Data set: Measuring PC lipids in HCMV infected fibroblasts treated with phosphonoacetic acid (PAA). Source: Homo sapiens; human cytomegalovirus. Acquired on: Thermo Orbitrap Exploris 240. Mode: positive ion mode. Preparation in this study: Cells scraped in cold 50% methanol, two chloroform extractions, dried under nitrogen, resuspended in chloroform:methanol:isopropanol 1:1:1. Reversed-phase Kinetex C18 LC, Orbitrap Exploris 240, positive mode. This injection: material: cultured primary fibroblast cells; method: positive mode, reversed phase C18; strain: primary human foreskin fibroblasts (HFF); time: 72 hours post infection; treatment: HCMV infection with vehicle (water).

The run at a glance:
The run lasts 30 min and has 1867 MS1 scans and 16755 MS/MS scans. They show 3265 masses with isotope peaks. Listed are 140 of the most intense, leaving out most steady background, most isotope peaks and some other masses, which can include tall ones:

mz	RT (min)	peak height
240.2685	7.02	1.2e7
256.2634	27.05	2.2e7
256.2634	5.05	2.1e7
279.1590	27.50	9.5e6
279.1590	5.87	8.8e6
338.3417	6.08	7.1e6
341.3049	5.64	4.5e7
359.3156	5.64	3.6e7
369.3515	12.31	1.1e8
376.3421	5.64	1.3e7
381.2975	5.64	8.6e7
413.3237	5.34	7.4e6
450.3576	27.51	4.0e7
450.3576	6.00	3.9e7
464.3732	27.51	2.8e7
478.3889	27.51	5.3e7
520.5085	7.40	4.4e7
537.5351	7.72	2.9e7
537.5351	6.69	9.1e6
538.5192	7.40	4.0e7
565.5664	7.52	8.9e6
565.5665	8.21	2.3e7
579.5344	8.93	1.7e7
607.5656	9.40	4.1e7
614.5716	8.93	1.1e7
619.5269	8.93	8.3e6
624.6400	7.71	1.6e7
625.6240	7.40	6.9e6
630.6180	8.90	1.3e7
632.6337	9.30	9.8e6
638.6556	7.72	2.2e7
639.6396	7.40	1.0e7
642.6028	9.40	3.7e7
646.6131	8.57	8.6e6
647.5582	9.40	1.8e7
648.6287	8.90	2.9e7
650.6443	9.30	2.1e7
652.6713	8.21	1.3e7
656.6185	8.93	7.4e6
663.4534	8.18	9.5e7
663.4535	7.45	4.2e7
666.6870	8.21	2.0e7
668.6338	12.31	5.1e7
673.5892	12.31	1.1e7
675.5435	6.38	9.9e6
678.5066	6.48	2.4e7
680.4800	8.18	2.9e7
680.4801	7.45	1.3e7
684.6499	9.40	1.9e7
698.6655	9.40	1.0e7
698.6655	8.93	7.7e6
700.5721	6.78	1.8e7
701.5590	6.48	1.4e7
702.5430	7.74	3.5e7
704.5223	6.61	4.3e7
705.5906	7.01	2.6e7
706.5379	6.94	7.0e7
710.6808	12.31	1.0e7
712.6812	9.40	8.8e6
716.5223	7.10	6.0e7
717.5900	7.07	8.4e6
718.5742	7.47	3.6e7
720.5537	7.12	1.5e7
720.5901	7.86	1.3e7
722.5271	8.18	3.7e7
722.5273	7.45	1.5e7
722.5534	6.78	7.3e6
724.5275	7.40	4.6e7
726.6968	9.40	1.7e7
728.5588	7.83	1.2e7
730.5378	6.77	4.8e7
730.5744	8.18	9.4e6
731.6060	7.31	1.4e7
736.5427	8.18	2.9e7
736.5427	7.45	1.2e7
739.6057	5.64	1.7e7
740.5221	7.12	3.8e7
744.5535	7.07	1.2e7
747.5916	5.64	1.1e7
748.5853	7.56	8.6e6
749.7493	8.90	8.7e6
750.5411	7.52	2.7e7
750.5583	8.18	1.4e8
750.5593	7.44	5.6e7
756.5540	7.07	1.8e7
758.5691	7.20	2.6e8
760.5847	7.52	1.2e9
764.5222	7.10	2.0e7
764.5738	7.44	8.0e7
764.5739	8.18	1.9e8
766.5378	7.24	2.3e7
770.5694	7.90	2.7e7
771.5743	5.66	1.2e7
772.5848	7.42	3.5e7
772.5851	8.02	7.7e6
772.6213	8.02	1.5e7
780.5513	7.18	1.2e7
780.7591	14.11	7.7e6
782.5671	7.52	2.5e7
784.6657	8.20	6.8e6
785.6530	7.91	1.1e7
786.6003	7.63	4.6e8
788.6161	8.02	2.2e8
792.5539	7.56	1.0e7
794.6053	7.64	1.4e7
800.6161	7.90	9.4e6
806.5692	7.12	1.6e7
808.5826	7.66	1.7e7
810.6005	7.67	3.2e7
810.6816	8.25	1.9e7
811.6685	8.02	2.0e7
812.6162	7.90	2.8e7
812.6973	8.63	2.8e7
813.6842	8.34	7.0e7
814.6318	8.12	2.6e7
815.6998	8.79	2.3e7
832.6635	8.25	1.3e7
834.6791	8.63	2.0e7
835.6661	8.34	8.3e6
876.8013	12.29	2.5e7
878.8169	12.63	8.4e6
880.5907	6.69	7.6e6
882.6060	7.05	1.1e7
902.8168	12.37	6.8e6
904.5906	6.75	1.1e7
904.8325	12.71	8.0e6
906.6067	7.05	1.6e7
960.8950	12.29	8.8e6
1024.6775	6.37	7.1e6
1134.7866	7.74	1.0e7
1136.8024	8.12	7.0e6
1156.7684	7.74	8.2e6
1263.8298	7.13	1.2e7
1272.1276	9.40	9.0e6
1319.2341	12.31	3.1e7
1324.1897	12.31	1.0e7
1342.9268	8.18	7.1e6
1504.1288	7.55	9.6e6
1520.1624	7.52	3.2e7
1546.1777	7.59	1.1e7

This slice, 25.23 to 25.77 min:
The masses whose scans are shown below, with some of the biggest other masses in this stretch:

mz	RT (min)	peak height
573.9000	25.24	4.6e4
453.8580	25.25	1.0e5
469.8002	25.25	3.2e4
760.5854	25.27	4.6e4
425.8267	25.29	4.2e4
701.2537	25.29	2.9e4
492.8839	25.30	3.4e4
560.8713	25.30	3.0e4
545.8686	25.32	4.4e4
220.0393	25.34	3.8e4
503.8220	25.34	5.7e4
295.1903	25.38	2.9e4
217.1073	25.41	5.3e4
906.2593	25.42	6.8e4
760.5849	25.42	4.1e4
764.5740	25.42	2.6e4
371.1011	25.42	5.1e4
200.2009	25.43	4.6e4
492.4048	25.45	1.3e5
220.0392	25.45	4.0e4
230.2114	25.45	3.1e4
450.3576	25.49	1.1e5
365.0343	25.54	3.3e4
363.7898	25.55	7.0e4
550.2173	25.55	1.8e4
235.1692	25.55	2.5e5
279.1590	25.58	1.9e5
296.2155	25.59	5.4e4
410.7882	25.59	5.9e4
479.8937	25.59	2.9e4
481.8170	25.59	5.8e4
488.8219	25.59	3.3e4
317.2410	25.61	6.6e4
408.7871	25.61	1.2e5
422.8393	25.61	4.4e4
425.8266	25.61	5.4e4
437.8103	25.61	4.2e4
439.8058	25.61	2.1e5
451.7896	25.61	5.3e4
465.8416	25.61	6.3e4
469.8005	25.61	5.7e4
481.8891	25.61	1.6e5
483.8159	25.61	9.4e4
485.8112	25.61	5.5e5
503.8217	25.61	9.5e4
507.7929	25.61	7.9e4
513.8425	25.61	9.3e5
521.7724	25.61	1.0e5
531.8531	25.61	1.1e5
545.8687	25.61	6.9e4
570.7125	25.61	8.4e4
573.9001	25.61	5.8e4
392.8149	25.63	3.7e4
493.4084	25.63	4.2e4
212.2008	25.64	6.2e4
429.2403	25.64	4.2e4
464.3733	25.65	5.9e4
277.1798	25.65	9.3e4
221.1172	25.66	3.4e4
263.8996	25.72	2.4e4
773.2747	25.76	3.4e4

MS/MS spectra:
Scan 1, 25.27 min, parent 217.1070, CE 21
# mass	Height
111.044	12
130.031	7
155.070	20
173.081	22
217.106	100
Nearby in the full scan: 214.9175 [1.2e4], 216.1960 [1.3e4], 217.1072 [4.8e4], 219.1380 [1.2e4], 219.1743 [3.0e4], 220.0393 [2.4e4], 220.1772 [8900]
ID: Best ion formula, uncertain: C10H17O5+.
Fragment ions:
- 111.044 C6H7O2+ (C4H10O3 lost)
- 155.070 C8H11O3+ (C2H6O2 lost)
- 173.081 C8H13O4+ (C2H4O lost)
- 217.106 precursor
Candidates for C10H16O5 [M+H]+, with the chance of each:
- 0.14 Lactone G (AA-DEG), O=C1CCCCC(=O)OCCOCCO1
- 0.86 other

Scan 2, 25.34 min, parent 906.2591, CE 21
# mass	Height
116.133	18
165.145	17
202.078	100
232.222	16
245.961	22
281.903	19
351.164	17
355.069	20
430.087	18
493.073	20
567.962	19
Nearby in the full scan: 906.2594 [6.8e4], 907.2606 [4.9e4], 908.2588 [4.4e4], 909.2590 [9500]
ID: Reads as siloxane background ion. A better scan would help confirm this.

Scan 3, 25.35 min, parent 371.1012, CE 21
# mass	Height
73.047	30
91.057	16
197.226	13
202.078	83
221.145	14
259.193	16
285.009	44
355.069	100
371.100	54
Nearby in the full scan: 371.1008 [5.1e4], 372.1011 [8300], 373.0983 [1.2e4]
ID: Reads as siloxane background ion. A better scan would help confirm this.

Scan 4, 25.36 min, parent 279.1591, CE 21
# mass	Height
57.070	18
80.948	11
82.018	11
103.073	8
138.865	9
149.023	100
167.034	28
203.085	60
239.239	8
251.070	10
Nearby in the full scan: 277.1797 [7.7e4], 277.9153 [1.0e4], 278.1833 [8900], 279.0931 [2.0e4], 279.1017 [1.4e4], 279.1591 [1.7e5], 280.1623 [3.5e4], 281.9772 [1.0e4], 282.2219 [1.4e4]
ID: Ion C16H23O4+, likely [M+H]+ of C16H22O4; structure open. Likely class: Benzene and substituted derivatives. A better scan would help confirm this.
Fragment ions:
- 57.070 C4H9+
- 149.023 C8H5O3+ (C8H18O lost)
- 167.034 C8H7O4+ (C8H16 lost)
Candidates for C16H22O4 [M+H]+, with the chance of each:
- 0.17 Diisobutyl phthalate, CC(C)COC(=O)c1ccccc1C(=O)OCC(C)C
- 0.04 Octyl hydrogen phthalate, CCCCCCCCOC(=O)c1ccccc1C(=O)O
- 0.03 Dibutyl phthalate, CCCCOC(=O)c1ccccc1C(=O)OCCCC
- 0.76 other

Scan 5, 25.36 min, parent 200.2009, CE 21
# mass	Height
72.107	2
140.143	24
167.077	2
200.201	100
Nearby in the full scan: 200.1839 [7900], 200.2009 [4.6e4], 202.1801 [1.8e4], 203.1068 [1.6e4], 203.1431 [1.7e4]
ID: Ion C12H26NO+, likely [M+H]+ of C12H25NO; structure open.
Fragment ions:
- 140.143 C9H18N+ (C3H8O lost)
- 200.201 precursor

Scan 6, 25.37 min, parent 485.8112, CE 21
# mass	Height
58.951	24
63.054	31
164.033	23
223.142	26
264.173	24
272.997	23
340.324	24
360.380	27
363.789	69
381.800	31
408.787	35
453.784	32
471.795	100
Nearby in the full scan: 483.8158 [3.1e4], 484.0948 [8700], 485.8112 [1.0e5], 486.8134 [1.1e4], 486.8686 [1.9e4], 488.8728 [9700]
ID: Reads as inorganic or metal-containing ion. A better scan would help confirm this.

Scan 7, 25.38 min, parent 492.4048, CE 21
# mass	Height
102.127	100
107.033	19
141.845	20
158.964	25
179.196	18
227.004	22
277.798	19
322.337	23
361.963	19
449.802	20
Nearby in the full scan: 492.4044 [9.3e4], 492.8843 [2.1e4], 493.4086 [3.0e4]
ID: Best ion formula, uncertain: C30H54NO4+. Some main peaks are unassigned, so the spectrum may be mixed.

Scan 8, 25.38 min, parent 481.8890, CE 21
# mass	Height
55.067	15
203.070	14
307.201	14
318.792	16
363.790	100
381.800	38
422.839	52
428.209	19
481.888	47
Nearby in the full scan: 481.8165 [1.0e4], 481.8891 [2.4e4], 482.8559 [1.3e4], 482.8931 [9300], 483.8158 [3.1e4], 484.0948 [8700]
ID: Reads as inorganic or metal-containing ion.

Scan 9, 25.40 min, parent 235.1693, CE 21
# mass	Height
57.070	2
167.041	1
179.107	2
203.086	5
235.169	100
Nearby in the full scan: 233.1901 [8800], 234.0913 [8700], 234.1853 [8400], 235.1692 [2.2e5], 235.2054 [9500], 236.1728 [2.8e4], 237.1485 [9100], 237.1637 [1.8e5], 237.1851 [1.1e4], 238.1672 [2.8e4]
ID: Ion formula C15H23O2+; adduct and structure open.

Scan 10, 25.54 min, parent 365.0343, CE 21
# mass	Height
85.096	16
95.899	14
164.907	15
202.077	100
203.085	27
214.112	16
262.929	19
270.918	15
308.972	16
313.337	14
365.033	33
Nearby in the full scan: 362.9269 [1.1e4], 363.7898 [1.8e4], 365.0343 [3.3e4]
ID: Formula candidates: C18H15Cl2O4+, score 0.21. Precursor loses C4H8 to 308.972.

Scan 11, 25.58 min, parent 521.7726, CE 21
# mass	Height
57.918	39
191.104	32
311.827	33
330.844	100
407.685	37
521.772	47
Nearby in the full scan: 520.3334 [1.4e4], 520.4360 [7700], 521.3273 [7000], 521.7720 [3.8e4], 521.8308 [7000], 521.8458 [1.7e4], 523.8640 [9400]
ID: Reads as inorganic or metal-containing ion.

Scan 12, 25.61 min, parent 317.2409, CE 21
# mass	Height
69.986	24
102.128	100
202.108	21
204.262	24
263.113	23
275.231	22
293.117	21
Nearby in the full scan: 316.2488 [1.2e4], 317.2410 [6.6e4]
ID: Precursor loses C2H2O to 275.231.

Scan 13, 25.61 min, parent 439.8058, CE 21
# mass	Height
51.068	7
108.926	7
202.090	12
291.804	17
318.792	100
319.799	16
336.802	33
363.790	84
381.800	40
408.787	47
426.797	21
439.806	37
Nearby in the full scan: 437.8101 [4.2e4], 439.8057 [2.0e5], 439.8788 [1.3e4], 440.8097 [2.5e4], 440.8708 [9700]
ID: Reads as inorganic or metal-containing ion.

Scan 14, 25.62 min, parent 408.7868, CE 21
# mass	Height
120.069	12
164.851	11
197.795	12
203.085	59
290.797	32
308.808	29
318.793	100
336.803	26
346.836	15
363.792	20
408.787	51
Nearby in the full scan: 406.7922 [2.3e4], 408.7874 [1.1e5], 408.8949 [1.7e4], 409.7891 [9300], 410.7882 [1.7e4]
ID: Reads as inorganic or metal-containing ion.

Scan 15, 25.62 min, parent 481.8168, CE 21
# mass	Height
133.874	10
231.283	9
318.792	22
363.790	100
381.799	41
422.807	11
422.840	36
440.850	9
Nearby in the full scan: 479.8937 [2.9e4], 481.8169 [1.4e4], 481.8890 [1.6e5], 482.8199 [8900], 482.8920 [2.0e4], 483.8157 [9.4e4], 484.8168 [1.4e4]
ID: Reads as inorganic or metal-containing ion. The spectrum may be mixed.

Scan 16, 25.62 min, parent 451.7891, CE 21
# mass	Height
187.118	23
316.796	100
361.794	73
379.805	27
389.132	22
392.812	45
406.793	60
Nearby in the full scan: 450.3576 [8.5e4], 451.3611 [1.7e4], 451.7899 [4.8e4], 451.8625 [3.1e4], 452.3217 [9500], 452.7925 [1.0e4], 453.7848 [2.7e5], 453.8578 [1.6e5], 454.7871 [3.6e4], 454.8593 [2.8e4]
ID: Reads as inorganic or metal-containing ion. The spectrum may be mixed.

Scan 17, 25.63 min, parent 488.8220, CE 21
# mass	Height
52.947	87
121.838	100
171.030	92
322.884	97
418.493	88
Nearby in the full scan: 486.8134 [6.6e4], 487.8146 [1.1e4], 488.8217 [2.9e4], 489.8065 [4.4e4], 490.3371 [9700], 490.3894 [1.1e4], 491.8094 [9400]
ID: Reads as inorganic or metal-containing ion.

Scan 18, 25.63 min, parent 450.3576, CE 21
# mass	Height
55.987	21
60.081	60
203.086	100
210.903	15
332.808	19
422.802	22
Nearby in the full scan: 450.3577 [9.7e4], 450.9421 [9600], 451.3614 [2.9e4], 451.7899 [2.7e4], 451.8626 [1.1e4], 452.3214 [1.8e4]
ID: Best ion formula, uncertain: C27H48NO4+. A better scan would help confirm this.

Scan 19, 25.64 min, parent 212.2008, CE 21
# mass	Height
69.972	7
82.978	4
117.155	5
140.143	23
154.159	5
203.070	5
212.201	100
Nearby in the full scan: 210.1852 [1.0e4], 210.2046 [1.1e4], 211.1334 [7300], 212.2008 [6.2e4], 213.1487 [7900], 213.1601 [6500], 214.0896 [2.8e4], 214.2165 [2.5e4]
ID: Best ion formula, uncertain: C13H26NO+.
Fragment ions:
- 140.143 C9H18N+ (C4H8O lost)
- 154.159 C10H20N+ (C3H6O lost)
- 212.201 precursor

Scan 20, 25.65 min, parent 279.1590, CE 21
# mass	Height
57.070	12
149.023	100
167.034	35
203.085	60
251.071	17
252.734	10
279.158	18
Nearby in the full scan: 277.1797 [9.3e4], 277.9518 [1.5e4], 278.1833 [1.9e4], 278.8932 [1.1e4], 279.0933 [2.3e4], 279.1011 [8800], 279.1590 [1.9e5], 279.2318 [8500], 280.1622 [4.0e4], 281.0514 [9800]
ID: Tentatively MEHP, CCCCC(CC)COC(=O)c1ccccc1C(=O)O (C16H22O4, [M+H]+). Likely class: Benzene and substituted derivatives.
Fragment ions:
- 57.070 C4H9+
- 149.023 C8H5O3+ (C8H18O lost)
- 167.034 C8H7O4+ (C8H16 lost)
- 279.158 precursor
Candidates for C16H22O4 [M+H]+, with the chance of each:
- 0.63 MEHP, CCCCC(CC)COC(=O)c1ccccc1C(=O)O
- 0.04 Octyl hydrogen phthalate, CCCCCCCCOC(=O)c1ccccc1C(=O)O
- 0.33 other

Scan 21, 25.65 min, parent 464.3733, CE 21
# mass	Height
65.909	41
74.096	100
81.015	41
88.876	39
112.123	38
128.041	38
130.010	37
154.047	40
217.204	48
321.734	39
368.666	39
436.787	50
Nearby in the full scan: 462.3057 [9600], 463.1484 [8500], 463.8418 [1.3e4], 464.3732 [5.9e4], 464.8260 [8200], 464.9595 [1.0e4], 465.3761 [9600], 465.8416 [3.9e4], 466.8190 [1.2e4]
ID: Best ion formula, uncertain: C28H50NO4+. A better scan would help confirm this. Some main peaks are unassigned, so the spectrum may be mixed.

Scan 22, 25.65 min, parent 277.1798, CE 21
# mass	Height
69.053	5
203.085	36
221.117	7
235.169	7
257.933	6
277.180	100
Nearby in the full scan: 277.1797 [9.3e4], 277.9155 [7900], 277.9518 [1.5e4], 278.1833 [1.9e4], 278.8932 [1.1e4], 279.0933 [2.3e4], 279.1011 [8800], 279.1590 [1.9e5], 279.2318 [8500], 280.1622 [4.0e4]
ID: Ion formula C17H25O3+; adduct and structure open. A better scan would help confirm this.

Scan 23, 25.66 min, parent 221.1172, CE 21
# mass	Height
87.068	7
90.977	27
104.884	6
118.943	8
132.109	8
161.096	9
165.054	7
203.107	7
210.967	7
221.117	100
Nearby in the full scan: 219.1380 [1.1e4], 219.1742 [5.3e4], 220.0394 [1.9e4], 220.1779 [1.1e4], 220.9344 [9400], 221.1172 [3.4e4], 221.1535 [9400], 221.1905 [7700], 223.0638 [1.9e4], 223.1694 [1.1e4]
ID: Best ion formula, uncertain: C13H17O3+. A better scan would help confirm this.

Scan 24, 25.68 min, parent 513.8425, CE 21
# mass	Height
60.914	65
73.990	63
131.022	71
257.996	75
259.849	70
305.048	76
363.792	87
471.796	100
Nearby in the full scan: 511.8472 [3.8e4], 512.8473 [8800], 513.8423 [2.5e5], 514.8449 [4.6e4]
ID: Reads as inorganic or metal-containing ion. A better scan would help confirm this.

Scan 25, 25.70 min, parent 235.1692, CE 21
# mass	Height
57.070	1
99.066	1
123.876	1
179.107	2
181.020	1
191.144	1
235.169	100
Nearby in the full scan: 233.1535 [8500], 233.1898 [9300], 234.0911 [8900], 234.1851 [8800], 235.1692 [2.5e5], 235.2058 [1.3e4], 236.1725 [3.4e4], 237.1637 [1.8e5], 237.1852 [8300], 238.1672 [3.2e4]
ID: Ion C15H23O2+, likely [M+H]+ of C15H22O2; structure open.
Fragment ions:
- 57.070 C4H9+ (C11H14O2 lost)
- 179.107 C11H15O2+ (C4H8 lost)
- 191.144 C13H19O+ (C2H4O lost)
- 235.169 precursor
Candidates for C15H22O2 [M+H]+, with the chance of each:
- 0.35 3,5-Ditert-butyl-4-hydroxybenzaldehyde, CC(C)(C)c1cc(C=O)cc(C(C)(C)C)c1O
- 0.08 3,5-Di-tert-butylsalicylaldehyde, CC(C)(C)c1cc(C=O)c(O)c(C(C)(C)C)c1
- 0.57 other

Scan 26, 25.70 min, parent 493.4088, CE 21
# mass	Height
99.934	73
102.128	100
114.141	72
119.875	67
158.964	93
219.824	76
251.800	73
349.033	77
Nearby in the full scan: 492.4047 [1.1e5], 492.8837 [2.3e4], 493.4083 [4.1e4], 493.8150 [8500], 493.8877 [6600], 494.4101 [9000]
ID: Best ion formula, uncertain: C30H54NO4+. What was isolated is the M+1 isotope of that ion.

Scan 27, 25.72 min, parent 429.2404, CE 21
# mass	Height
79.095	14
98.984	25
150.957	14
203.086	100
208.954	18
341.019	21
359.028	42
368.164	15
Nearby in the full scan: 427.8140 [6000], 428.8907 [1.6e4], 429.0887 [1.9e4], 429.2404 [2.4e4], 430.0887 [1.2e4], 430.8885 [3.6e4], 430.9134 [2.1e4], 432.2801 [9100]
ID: Reads as siloxane background ion. A better scan would help confirm this. The spectrum may be mixed.

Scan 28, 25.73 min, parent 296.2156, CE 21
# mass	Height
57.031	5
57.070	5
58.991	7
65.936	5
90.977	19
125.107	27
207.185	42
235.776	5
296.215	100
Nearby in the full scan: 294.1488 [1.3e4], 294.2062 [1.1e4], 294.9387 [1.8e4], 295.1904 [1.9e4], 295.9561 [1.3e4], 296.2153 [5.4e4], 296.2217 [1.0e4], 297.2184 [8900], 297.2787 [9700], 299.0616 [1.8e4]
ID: No annotation.

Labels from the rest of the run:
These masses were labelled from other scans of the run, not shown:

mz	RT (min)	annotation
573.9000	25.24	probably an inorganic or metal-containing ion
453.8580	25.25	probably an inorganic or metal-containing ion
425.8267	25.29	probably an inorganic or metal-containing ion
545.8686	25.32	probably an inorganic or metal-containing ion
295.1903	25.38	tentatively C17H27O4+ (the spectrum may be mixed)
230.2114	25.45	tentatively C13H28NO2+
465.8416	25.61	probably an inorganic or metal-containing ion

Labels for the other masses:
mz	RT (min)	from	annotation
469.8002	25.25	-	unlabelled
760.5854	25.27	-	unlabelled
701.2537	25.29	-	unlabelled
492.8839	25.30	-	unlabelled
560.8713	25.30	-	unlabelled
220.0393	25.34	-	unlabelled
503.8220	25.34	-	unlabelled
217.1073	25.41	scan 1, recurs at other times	tentatively C10H17O5+ (perhaps background, or a peak's tail)
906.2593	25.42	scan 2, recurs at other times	probably a siloxane background ion (perhaps background, or a peak's tail)
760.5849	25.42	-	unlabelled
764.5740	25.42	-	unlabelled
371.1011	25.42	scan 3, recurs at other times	probably a siloxane background ion (perhaps background, or a peak's tail)
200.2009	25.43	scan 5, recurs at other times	probably C12H25NO [M+H]+ (perhaps background, or a peak's tail)
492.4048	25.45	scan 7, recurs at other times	tentatively C30H54NO4+ (the spectrum may be mixed) (perhaps background, or a peak's tail)
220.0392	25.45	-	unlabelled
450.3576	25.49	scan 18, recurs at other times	tentatively C27H48NO4+ (perhaps background, or a peak's tail)
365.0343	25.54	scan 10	unlabelled
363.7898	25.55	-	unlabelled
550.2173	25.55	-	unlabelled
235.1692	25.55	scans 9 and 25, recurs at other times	probably C15H22O2 [M+H]+ (perhaps background, or a peak's tail)
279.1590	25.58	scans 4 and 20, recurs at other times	tentatively MEHP, C16H22O4 [M+H]+, usually a lab contaminant (perhaps background, or a peak's tail)
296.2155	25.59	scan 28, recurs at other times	unlabelled (perhaps background, or a peak's tail)
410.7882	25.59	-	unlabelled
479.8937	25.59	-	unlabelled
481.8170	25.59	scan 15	probably an inorganic or metal-containing ion
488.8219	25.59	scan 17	probably an inorganic or metal-containing ion
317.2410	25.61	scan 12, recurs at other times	unlabelled (perhaps background, or a peak's tail)
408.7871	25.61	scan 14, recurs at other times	probably an inorganic or metal-containing ion (perhaps background, or a peak's tail)
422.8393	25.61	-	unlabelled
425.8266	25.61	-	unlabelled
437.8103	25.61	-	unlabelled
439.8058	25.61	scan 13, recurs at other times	probably an inorganic or metal-containing ion (perhaps background, or a peak's tail)
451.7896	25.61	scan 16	probably an inorganic or metal-containing ion
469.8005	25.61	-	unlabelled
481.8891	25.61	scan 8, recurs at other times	probably an inorganic or metal-containing ion (perhaps background, or a peak's tail)
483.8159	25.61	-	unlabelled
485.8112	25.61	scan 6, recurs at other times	probably an inorganic or metal-containing ion (perhaps background, or a peak's tail)
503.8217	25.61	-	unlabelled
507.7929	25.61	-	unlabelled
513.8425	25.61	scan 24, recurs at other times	probably an inorganic or metal-containing ion (perhaps background, or a peak's tail)
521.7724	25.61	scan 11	probably an inorganic or metal-containing ion
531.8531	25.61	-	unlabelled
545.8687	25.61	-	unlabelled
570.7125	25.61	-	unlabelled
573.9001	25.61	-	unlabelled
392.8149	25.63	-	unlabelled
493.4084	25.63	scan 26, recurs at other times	perhaps an isotope peak of C30H54NO4+ (perhaps background, or a peak's tail)
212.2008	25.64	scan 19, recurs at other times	tentatively C13H26NO+ (perhaps background, or a peak's tail)
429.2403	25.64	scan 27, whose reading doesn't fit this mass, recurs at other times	unlabelled (perhaps background, or a peak's tail)
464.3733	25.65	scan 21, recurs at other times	tentatively C28H50NO4+ (the spectrum may be mixed) (perhaps background, or a peak's tail)
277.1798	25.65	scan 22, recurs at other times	probably C17H25O3+ (perhaps background, or a peak's tail)
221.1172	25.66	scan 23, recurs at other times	tentatively C13H17O3+ (perhaps background, or a peak's tail)
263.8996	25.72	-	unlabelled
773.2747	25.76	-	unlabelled